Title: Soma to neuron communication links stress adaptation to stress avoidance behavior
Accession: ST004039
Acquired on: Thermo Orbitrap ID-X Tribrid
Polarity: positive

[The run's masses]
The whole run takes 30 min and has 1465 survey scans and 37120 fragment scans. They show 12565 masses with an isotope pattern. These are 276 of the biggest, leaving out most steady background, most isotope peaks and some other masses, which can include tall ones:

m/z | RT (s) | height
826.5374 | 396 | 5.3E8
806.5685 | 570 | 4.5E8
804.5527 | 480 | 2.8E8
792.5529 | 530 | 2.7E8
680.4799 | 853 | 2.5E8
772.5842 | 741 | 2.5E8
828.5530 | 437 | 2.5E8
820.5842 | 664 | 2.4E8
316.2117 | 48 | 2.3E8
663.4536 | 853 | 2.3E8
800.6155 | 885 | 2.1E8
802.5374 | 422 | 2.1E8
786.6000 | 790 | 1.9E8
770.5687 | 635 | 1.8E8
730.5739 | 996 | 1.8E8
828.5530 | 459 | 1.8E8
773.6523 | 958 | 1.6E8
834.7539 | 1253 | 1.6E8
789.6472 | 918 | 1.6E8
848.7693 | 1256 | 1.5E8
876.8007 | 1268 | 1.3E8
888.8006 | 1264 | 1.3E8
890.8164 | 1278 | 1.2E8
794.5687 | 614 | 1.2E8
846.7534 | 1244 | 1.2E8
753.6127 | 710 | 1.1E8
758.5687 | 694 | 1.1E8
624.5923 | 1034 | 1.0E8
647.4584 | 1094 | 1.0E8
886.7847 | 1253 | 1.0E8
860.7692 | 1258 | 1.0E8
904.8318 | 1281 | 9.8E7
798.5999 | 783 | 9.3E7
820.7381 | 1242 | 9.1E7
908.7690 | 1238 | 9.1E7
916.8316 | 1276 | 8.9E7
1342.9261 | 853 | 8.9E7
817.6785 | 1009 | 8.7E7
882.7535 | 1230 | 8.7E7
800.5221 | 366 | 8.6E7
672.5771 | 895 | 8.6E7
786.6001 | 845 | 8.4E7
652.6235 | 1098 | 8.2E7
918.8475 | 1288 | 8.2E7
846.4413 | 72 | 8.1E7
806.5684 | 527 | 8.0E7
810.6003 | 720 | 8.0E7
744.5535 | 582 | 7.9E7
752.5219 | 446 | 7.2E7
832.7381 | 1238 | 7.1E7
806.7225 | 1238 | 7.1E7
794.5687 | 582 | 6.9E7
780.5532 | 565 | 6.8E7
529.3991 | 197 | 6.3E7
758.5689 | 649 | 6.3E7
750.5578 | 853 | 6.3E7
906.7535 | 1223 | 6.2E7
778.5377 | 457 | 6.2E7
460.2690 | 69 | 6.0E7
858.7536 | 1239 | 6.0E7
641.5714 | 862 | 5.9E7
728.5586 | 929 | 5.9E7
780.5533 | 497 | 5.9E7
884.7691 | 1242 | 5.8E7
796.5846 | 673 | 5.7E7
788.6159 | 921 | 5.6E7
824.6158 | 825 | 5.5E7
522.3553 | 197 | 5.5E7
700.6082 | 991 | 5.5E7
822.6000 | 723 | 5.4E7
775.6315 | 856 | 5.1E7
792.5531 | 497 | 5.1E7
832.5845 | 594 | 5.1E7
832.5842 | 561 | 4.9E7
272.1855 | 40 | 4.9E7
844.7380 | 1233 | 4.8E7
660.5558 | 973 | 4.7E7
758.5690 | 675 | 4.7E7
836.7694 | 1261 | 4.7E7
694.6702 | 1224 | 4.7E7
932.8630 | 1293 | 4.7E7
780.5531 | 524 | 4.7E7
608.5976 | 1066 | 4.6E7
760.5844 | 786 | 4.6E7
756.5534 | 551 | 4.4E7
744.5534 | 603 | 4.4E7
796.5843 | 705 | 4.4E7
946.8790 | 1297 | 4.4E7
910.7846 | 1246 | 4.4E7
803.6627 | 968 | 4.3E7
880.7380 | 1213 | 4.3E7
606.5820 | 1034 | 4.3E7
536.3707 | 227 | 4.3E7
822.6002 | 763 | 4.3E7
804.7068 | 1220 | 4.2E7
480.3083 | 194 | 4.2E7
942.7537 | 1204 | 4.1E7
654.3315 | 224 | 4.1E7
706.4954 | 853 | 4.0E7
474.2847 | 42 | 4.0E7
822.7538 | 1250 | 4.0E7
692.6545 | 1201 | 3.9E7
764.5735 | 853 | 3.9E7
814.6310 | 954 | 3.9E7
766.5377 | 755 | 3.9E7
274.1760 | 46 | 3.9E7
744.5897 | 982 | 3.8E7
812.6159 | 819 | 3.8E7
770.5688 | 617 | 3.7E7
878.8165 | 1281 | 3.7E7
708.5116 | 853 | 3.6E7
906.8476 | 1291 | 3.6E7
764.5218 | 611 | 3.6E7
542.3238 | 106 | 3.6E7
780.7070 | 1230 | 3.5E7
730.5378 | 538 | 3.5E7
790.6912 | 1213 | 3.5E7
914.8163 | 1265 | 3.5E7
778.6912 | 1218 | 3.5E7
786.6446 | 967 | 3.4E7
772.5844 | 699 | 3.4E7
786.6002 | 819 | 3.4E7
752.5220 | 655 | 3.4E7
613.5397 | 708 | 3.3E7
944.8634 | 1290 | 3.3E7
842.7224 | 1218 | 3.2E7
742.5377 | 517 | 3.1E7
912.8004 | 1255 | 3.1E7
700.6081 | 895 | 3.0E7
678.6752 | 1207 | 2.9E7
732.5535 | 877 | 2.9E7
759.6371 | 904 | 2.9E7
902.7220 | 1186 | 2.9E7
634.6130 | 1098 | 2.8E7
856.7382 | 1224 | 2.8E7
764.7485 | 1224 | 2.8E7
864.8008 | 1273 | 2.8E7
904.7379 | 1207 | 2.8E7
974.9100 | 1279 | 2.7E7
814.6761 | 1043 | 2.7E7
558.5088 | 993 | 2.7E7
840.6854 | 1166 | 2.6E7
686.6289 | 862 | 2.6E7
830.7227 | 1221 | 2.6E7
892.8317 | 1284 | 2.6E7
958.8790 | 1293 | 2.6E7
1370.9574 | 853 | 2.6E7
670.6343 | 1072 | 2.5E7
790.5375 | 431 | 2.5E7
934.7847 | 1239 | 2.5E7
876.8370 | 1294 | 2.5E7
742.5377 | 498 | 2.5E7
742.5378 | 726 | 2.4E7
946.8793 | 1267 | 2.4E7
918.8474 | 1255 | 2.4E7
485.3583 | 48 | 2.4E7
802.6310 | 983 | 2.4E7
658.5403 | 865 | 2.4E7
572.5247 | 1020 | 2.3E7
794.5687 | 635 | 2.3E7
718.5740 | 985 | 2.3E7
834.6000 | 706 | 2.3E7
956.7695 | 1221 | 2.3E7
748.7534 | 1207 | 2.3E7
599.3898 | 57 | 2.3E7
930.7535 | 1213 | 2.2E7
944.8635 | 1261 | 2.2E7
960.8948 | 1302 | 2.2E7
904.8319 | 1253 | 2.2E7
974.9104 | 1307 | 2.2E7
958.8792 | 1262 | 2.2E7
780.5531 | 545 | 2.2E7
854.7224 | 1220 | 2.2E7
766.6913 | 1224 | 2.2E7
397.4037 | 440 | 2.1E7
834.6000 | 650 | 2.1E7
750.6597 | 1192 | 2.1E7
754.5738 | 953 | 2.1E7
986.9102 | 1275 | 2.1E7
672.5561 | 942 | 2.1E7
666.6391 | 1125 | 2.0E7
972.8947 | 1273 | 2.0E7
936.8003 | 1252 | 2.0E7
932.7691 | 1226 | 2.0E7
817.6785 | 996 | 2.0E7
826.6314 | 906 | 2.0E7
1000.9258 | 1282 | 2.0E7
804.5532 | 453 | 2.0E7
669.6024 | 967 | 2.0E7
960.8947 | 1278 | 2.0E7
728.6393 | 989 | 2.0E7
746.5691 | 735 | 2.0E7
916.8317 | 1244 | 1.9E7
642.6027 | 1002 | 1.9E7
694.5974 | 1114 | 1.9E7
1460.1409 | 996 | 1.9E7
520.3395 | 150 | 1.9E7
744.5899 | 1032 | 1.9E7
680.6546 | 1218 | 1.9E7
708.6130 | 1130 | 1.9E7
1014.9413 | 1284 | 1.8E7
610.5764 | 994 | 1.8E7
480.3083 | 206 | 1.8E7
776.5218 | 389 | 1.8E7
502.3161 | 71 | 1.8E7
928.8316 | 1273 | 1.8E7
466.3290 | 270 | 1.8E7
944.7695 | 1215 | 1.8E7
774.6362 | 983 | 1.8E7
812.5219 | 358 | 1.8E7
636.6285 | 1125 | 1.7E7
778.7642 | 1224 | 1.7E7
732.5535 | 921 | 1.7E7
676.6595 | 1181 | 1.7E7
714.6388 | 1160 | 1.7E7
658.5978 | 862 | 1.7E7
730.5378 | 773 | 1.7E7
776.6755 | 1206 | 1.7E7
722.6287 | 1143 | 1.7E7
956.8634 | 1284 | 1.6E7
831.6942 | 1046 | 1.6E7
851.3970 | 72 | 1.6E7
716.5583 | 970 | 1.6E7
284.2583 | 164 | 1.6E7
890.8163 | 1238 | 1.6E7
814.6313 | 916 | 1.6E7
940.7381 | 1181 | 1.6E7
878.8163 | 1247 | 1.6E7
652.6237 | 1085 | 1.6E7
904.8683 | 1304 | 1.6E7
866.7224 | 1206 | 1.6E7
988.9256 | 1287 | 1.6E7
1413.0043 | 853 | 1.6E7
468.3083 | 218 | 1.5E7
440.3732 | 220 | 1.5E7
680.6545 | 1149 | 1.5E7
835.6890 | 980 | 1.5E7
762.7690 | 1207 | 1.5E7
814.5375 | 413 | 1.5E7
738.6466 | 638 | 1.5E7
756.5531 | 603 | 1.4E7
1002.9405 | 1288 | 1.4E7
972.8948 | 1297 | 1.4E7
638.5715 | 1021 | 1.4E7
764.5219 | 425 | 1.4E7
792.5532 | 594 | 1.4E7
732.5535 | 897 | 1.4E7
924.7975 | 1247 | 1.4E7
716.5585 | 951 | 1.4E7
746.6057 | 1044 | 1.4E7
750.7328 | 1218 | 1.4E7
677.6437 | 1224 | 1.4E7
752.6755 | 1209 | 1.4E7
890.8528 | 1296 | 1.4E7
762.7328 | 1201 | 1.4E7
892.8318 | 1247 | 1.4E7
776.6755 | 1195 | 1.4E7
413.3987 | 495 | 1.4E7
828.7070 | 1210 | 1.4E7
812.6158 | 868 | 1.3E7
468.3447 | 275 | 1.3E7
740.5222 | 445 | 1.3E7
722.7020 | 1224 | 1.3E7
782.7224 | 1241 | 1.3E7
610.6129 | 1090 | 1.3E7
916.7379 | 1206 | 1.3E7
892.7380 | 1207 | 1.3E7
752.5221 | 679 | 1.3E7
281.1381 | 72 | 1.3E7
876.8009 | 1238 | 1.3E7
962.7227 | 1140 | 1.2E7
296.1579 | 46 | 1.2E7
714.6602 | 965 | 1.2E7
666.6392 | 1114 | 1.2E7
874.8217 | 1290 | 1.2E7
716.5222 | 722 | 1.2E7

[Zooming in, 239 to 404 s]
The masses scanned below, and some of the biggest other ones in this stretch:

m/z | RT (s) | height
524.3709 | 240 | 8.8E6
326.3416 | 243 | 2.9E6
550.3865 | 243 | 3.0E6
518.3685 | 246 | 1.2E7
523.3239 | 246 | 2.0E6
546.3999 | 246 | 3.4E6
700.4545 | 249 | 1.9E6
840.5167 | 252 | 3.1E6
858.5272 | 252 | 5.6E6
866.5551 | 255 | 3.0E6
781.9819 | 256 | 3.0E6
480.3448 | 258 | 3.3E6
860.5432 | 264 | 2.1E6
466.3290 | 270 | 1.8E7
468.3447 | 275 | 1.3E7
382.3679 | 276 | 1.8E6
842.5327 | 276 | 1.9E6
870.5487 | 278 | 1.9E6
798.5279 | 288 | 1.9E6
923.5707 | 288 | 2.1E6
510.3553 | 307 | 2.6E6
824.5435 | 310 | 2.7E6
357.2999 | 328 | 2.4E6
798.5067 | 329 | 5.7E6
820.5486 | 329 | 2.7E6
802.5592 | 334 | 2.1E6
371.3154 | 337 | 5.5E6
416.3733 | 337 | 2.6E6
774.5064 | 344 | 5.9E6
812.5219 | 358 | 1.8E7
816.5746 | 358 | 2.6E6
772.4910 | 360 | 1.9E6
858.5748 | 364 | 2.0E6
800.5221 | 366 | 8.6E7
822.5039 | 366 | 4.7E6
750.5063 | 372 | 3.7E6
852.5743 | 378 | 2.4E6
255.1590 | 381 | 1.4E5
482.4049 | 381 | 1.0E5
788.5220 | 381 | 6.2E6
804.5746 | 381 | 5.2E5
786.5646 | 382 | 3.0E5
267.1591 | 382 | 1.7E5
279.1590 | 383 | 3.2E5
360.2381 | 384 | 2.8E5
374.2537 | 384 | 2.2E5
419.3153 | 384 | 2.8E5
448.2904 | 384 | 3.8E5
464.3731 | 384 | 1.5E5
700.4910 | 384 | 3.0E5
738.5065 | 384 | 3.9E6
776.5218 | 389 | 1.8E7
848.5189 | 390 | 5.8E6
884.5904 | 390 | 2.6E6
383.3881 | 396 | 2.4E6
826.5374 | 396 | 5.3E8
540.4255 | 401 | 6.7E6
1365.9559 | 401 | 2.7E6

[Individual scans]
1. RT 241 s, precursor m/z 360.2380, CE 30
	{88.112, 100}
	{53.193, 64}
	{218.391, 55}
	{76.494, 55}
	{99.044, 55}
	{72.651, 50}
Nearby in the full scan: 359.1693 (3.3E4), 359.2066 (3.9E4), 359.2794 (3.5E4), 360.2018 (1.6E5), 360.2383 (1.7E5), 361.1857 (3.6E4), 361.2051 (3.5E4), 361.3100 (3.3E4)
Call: Best ion formula, uncertain: C18H34NO6+. This scan alone may not settle the call. Much of the strong signal is not assigned to this ion. The spectrum may be mixed.

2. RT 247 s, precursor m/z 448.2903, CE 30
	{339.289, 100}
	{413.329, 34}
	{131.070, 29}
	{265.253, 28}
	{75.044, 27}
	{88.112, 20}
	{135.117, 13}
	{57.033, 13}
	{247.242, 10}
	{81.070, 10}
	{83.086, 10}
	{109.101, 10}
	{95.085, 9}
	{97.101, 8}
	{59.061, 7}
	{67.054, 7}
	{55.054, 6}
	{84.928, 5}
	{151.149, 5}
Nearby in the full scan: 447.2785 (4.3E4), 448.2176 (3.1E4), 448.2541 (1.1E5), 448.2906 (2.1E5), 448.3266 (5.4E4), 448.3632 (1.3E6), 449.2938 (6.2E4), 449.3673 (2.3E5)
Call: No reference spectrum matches. Formula: undetermined. Small ions: 135.117 C10H15+, 131.070 C6H11O3+, 109.101 C8H13+, 97.101 C7H13+, 95.085 C7H11+, 88.112 C5H14N+, 83.086 C6H11+, 81.070 C6H9+, 75.044 C3H7O2+, 67.054 C5H7+, 59.061 C2H7N2+, 57.033 C3H5O+, 55.054 C4H7+. The spectrum may be mixed.

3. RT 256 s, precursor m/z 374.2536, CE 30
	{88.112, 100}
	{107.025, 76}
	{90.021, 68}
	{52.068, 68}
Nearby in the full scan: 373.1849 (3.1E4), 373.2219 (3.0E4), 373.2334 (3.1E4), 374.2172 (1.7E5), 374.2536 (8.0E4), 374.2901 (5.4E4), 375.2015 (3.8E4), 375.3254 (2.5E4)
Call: Best ion formula, uncertain: C19H36NO6+. This scan alone may not settle the call. Much of the strong signal is not assigned to this ion. The spectrum may be mixed.

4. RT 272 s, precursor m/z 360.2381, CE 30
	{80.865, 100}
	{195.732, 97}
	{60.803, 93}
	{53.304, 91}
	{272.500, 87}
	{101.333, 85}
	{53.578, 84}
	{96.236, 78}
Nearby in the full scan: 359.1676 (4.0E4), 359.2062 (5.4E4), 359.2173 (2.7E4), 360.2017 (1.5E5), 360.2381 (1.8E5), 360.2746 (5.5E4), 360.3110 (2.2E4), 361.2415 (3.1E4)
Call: Best ion formula, uncertain: C18H34NO6+. This scan alone may not settle the call. Much of the strong signal is not assigned to this ion. The spectrum may be mixed.

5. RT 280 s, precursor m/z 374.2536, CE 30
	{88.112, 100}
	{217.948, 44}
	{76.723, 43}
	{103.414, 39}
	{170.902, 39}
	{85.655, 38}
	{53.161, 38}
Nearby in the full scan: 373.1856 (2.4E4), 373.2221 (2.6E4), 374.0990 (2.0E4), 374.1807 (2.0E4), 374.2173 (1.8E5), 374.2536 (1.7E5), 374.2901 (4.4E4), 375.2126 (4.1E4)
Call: Best ion formula, uncertain: C19H36NO6+. This scan alone may not settle the call. Much of the strong signal is not assigned to this ion. The spectrum may be mixed.

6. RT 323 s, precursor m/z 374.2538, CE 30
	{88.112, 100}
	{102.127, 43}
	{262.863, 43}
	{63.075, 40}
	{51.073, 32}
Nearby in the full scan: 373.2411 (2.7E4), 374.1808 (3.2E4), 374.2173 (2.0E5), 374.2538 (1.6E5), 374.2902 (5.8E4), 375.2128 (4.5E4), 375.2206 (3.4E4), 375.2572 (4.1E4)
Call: Best ion formula, uncertain: C19H36NO6+. This scan alone may not settle the call. The spectrum may be mixed.
Assigned peaks: 102.127 C6H16N+ | 88.112 C5H14N+

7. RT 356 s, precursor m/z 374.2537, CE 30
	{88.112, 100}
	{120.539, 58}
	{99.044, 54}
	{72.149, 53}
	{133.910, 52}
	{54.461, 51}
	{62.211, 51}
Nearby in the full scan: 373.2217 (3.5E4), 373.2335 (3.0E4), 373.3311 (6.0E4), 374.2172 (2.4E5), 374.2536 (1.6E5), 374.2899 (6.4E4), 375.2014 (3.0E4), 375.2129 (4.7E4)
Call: Best ion formula, uncertain: C19H36NO6+. Much of the strong signal is not assigned to this ion. The spectrum may be mixed.

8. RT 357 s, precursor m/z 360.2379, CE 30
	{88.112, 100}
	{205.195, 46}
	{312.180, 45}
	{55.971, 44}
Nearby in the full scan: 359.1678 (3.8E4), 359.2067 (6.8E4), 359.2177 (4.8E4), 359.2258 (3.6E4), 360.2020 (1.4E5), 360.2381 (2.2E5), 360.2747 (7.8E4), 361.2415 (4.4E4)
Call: Best ion formula, uncertain: C18H34NO6+. The spectrum may be mixed.
Assigned peaks: 312.180 C16H26NO5+ | 205.195 C15H25+ (C3H9NO6 lost) | 88.112 C5H14N+

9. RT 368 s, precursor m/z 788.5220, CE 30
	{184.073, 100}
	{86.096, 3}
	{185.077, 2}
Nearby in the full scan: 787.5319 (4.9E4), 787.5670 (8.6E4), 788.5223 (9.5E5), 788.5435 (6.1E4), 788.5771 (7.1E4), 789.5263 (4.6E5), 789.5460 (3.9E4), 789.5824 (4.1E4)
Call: Best ion formula, uncertain: C45H75NO8P+.
Assigned peaks: 184.073 C5H15NO4P+

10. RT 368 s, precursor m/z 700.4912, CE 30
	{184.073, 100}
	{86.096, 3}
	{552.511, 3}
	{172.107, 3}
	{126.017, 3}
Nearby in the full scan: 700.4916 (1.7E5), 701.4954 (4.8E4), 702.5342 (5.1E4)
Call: Level 3: PC 30:3 | C38H70NO8P | [M+H]+.
Assigned peaks: 184.073 C5H15NO4P+

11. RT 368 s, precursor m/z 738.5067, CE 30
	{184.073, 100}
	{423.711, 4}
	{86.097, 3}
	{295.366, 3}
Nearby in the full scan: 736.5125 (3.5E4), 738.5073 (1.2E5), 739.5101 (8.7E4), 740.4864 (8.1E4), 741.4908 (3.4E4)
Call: Best ion formula, uncertain: C41H73NO8P+.
Assigned peaks: 184.073 C5H15NO4P+

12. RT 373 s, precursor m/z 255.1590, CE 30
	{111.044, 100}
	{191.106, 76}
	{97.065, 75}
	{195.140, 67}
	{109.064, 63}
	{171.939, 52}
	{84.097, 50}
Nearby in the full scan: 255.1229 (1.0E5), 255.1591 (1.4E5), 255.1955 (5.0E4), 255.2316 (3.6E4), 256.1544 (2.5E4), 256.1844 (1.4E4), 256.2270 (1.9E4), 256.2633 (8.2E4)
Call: Best ion formula, uncertain: C14H23O4+. This scan alone may not settle the call. The spectrum may be mixed.
Assigned peaks: 191.106 C12H15O2+ | 111.044 C6H7O2+ (C8H16O2 lost) | 109.064 C7H9O+ (C7H14O3 lost) | 97.065 C6H9O+ (C8H14O3 lost)
Possible structures for C14H22O4 [M+H]+ (probability): 0.10 CCOC(=O)C1=CC(OC(CC)CC)C2OC2C1 | 0.90 other

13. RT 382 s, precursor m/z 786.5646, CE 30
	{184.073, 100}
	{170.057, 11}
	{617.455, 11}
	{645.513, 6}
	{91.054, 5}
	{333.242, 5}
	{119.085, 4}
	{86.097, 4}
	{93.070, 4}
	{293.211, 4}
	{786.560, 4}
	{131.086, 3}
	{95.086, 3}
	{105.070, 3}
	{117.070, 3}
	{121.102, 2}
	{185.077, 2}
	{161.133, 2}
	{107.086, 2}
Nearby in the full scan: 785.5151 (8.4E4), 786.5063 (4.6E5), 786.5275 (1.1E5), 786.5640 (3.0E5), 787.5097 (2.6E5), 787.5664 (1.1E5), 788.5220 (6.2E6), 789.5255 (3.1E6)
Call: Best ion formula, uncertain: C43H81NO9P+. The spectrum may be mixed.
Assigned peaks: 786.560 C43H81NO9P+ precursor | 333.242 C21H33O3+ | 184.073 C5H15NO4P+ | 170.057 C4H13NO4P+ | 119.085 C9H11+ | 91.054 C7H7+

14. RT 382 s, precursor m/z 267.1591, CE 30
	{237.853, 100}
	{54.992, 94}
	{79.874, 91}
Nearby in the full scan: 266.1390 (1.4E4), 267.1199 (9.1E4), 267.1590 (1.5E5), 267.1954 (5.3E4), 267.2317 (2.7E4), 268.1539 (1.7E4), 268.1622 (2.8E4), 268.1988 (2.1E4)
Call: Best ion formula, uncertain: C15H23O4+. This scan alone may not settle the call. Much of the strong signal is not assigned to this ion. The spectrum may be mixed.

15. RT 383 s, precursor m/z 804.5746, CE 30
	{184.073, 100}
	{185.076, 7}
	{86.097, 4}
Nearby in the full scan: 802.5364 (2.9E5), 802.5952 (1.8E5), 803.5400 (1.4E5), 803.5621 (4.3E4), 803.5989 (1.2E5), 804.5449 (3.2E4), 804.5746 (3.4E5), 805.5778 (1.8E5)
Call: Best ion formula, uncertain: C43H83NO10P+.
Assigned peaks: 184.073 C5H15NO4P+

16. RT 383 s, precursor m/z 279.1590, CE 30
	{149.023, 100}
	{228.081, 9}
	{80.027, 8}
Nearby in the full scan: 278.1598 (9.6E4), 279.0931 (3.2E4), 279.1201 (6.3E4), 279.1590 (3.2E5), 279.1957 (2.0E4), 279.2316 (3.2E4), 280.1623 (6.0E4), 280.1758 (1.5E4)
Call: Likely formula C16H22O4 ([M+H]+, ion C16H23O4+).
Assigned peaks: 149.023 C8H5O3+ (C8H18O lost)
Possible structures for C16H22O4 [M+H]+ (probability): 0.34 Dibutyl phthalate, CCCCOC(=O)c1ccccc1C(=O)OCCCC | 0.04 Octyl hydrogen phthalate, CCCCCCCCOC(=O)c1ccccc1C(=O)O | 0.04 Diisobutyl phthalate, CC(C)COC(=O)c1ccccc1C(=O)OCC(C)C | 0.58 other

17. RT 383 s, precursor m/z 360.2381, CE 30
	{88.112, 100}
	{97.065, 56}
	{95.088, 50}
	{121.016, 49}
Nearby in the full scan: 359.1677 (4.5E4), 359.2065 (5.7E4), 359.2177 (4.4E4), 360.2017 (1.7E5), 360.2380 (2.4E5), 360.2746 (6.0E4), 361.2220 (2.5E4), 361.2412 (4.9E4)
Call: Best ion formula, uncertain: C18H34NO6+. This scan alone may not settle the call. The spectrum may be mixed.
Assigned peaks: 97.065 C6H9O+ | 88.112 C5H14N+

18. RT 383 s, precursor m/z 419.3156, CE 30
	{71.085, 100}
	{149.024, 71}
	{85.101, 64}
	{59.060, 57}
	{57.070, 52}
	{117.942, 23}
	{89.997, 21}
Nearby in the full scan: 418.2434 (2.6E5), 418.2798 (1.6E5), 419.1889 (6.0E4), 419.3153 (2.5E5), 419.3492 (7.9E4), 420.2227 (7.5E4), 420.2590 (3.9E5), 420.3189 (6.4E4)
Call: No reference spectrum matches. Formula: undetermined. Small ions: 85.101 C6H13+, 71.085 C5H11+, 59.060 C2H7N2+, 57.070 C4H9+. The spectrum may be mixed.

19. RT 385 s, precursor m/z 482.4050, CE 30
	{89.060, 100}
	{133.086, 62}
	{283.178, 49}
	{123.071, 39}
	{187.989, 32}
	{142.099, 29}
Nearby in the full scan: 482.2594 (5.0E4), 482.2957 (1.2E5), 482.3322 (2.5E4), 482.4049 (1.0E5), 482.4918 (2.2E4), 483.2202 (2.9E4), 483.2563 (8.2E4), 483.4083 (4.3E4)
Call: Likely formula C25H52O7 ([M+NH4]+, ion C25H56NO7+).

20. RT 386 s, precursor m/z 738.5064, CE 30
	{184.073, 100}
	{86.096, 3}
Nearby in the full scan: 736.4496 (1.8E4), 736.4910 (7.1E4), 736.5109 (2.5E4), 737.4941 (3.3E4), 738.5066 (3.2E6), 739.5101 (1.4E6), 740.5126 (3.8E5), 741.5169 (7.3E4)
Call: Likely formula C41H72NO8P ([M+H]+, ion C41H73NO8P+).
Assigned peaks: 184.073 C5H15NO4P+

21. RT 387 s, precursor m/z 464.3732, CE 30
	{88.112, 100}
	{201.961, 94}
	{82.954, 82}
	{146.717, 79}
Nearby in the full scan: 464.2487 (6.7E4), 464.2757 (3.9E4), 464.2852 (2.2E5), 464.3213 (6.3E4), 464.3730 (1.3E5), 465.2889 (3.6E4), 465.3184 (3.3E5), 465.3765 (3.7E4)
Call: Best ion formula, uncertain: C28H50NO4+. Much of the strong signal is not assigned to this ion. The spectrum may be mixed.

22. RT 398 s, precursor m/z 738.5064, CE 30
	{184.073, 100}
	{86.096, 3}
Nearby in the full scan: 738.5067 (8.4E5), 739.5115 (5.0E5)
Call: Likely formula C41H72NO8P ([M+H]+, ion C41H73NO8P+).
Assigned peaks: 184.073 C5H15NO4P+

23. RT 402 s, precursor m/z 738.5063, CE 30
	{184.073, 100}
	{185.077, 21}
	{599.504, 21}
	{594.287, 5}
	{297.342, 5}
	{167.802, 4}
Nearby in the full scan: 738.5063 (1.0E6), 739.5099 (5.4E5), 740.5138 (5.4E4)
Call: Best ion formula, uncertain: C41H73NO8P+. Class: Glycerophospholipids.
Assigned peaks: 599.504 C39H67O4+ (C2H6NO4P lost) | 184.073 C5H15NO4P+

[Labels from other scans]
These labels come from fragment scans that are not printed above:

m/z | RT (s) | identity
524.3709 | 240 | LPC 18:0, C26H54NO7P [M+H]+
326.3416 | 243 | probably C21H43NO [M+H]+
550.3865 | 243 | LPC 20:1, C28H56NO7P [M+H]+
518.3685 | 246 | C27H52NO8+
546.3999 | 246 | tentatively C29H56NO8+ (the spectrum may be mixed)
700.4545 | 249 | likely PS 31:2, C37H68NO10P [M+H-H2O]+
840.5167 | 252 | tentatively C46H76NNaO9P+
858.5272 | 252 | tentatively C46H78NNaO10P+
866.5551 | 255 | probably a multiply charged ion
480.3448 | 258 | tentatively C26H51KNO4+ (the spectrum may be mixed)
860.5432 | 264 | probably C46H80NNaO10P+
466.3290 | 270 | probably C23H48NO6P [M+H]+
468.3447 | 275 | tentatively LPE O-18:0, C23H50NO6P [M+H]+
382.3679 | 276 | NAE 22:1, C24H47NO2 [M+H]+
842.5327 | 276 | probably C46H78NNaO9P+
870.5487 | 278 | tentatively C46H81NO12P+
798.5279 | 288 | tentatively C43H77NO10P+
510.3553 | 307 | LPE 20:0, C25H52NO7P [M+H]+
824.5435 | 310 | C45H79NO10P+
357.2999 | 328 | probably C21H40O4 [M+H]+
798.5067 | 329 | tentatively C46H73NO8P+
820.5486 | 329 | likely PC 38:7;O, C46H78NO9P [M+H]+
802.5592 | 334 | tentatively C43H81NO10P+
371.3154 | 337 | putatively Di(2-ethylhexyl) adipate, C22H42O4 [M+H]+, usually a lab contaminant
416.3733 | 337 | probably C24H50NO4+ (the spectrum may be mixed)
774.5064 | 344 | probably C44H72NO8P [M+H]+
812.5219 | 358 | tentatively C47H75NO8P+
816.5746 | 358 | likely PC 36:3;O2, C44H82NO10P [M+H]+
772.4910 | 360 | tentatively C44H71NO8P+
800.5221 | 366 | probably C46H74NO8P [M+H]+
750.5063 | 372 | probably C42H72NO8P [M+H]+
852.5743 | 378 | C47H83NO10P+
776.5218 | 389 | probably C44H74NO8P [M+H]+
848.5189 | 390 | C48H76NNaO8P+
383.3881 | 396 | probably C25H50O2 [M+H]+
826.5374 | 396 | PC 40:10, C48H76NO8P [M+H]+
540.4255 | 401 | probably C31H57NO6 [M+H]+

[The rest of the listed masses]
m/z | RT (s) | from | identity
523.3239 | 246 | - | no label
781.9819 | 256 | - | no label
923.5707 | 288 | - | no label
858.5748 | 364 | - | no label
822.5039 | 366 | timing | probably [M+Na]+ of the molecule that gives 800.5221 (C46H74NO8P)
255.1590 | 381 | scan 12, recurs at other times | tentatively C14H23O4+ (the spectrum may be mixed) (perhaps background, or a peak's tail)
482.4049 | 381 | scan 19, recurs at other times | probably C25H52O7 [M+NH4]+ (perhaps background, or a peak's tail)
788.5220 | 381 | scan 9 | tentatively C45H75NO8P+
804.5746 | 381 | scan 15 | tentatively C43H83NO10P+
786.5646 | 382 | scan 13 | tentatively C43H81NO9P+ (the spectrum may be mixed)
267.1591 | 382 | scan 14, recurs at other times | tentatively C15H23O4+ (the spectrum may be mixed) (perhaps background, or a peak's tail)
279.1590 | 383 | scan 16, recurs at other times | probably C16H22O4 [M+H]+ (perhaps background, or a peak's tail)
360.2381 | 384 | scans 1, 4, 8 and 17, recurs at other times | tentatively C18H34NO6+ (the spectrum may be mixed) (perhaps background, or a peak's tail)
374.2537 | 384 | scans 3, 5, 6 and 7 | tentatively C19H36NO6+ (the spectrum may be mixed)
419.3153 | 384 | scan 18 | no label
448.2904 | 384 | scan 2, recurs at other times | no label (perhaps background, or a peak's tail)
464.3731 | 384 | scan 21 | tentatively C28H50NO4+ (the spectrum may be mixed)
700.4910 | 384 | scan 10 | PC 30:3, C38H70NO8P [M+H]+
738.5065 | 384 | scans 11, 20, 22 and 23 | probably C41H72NO8P [M+H]+
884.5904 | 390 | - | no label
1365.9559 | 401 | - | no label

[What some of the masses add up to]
- At 366 s, 2 masses probably come from one molecule, C46H74NO8P: 800.5221 [M+H]+ and 822.5039 [M+Na]+.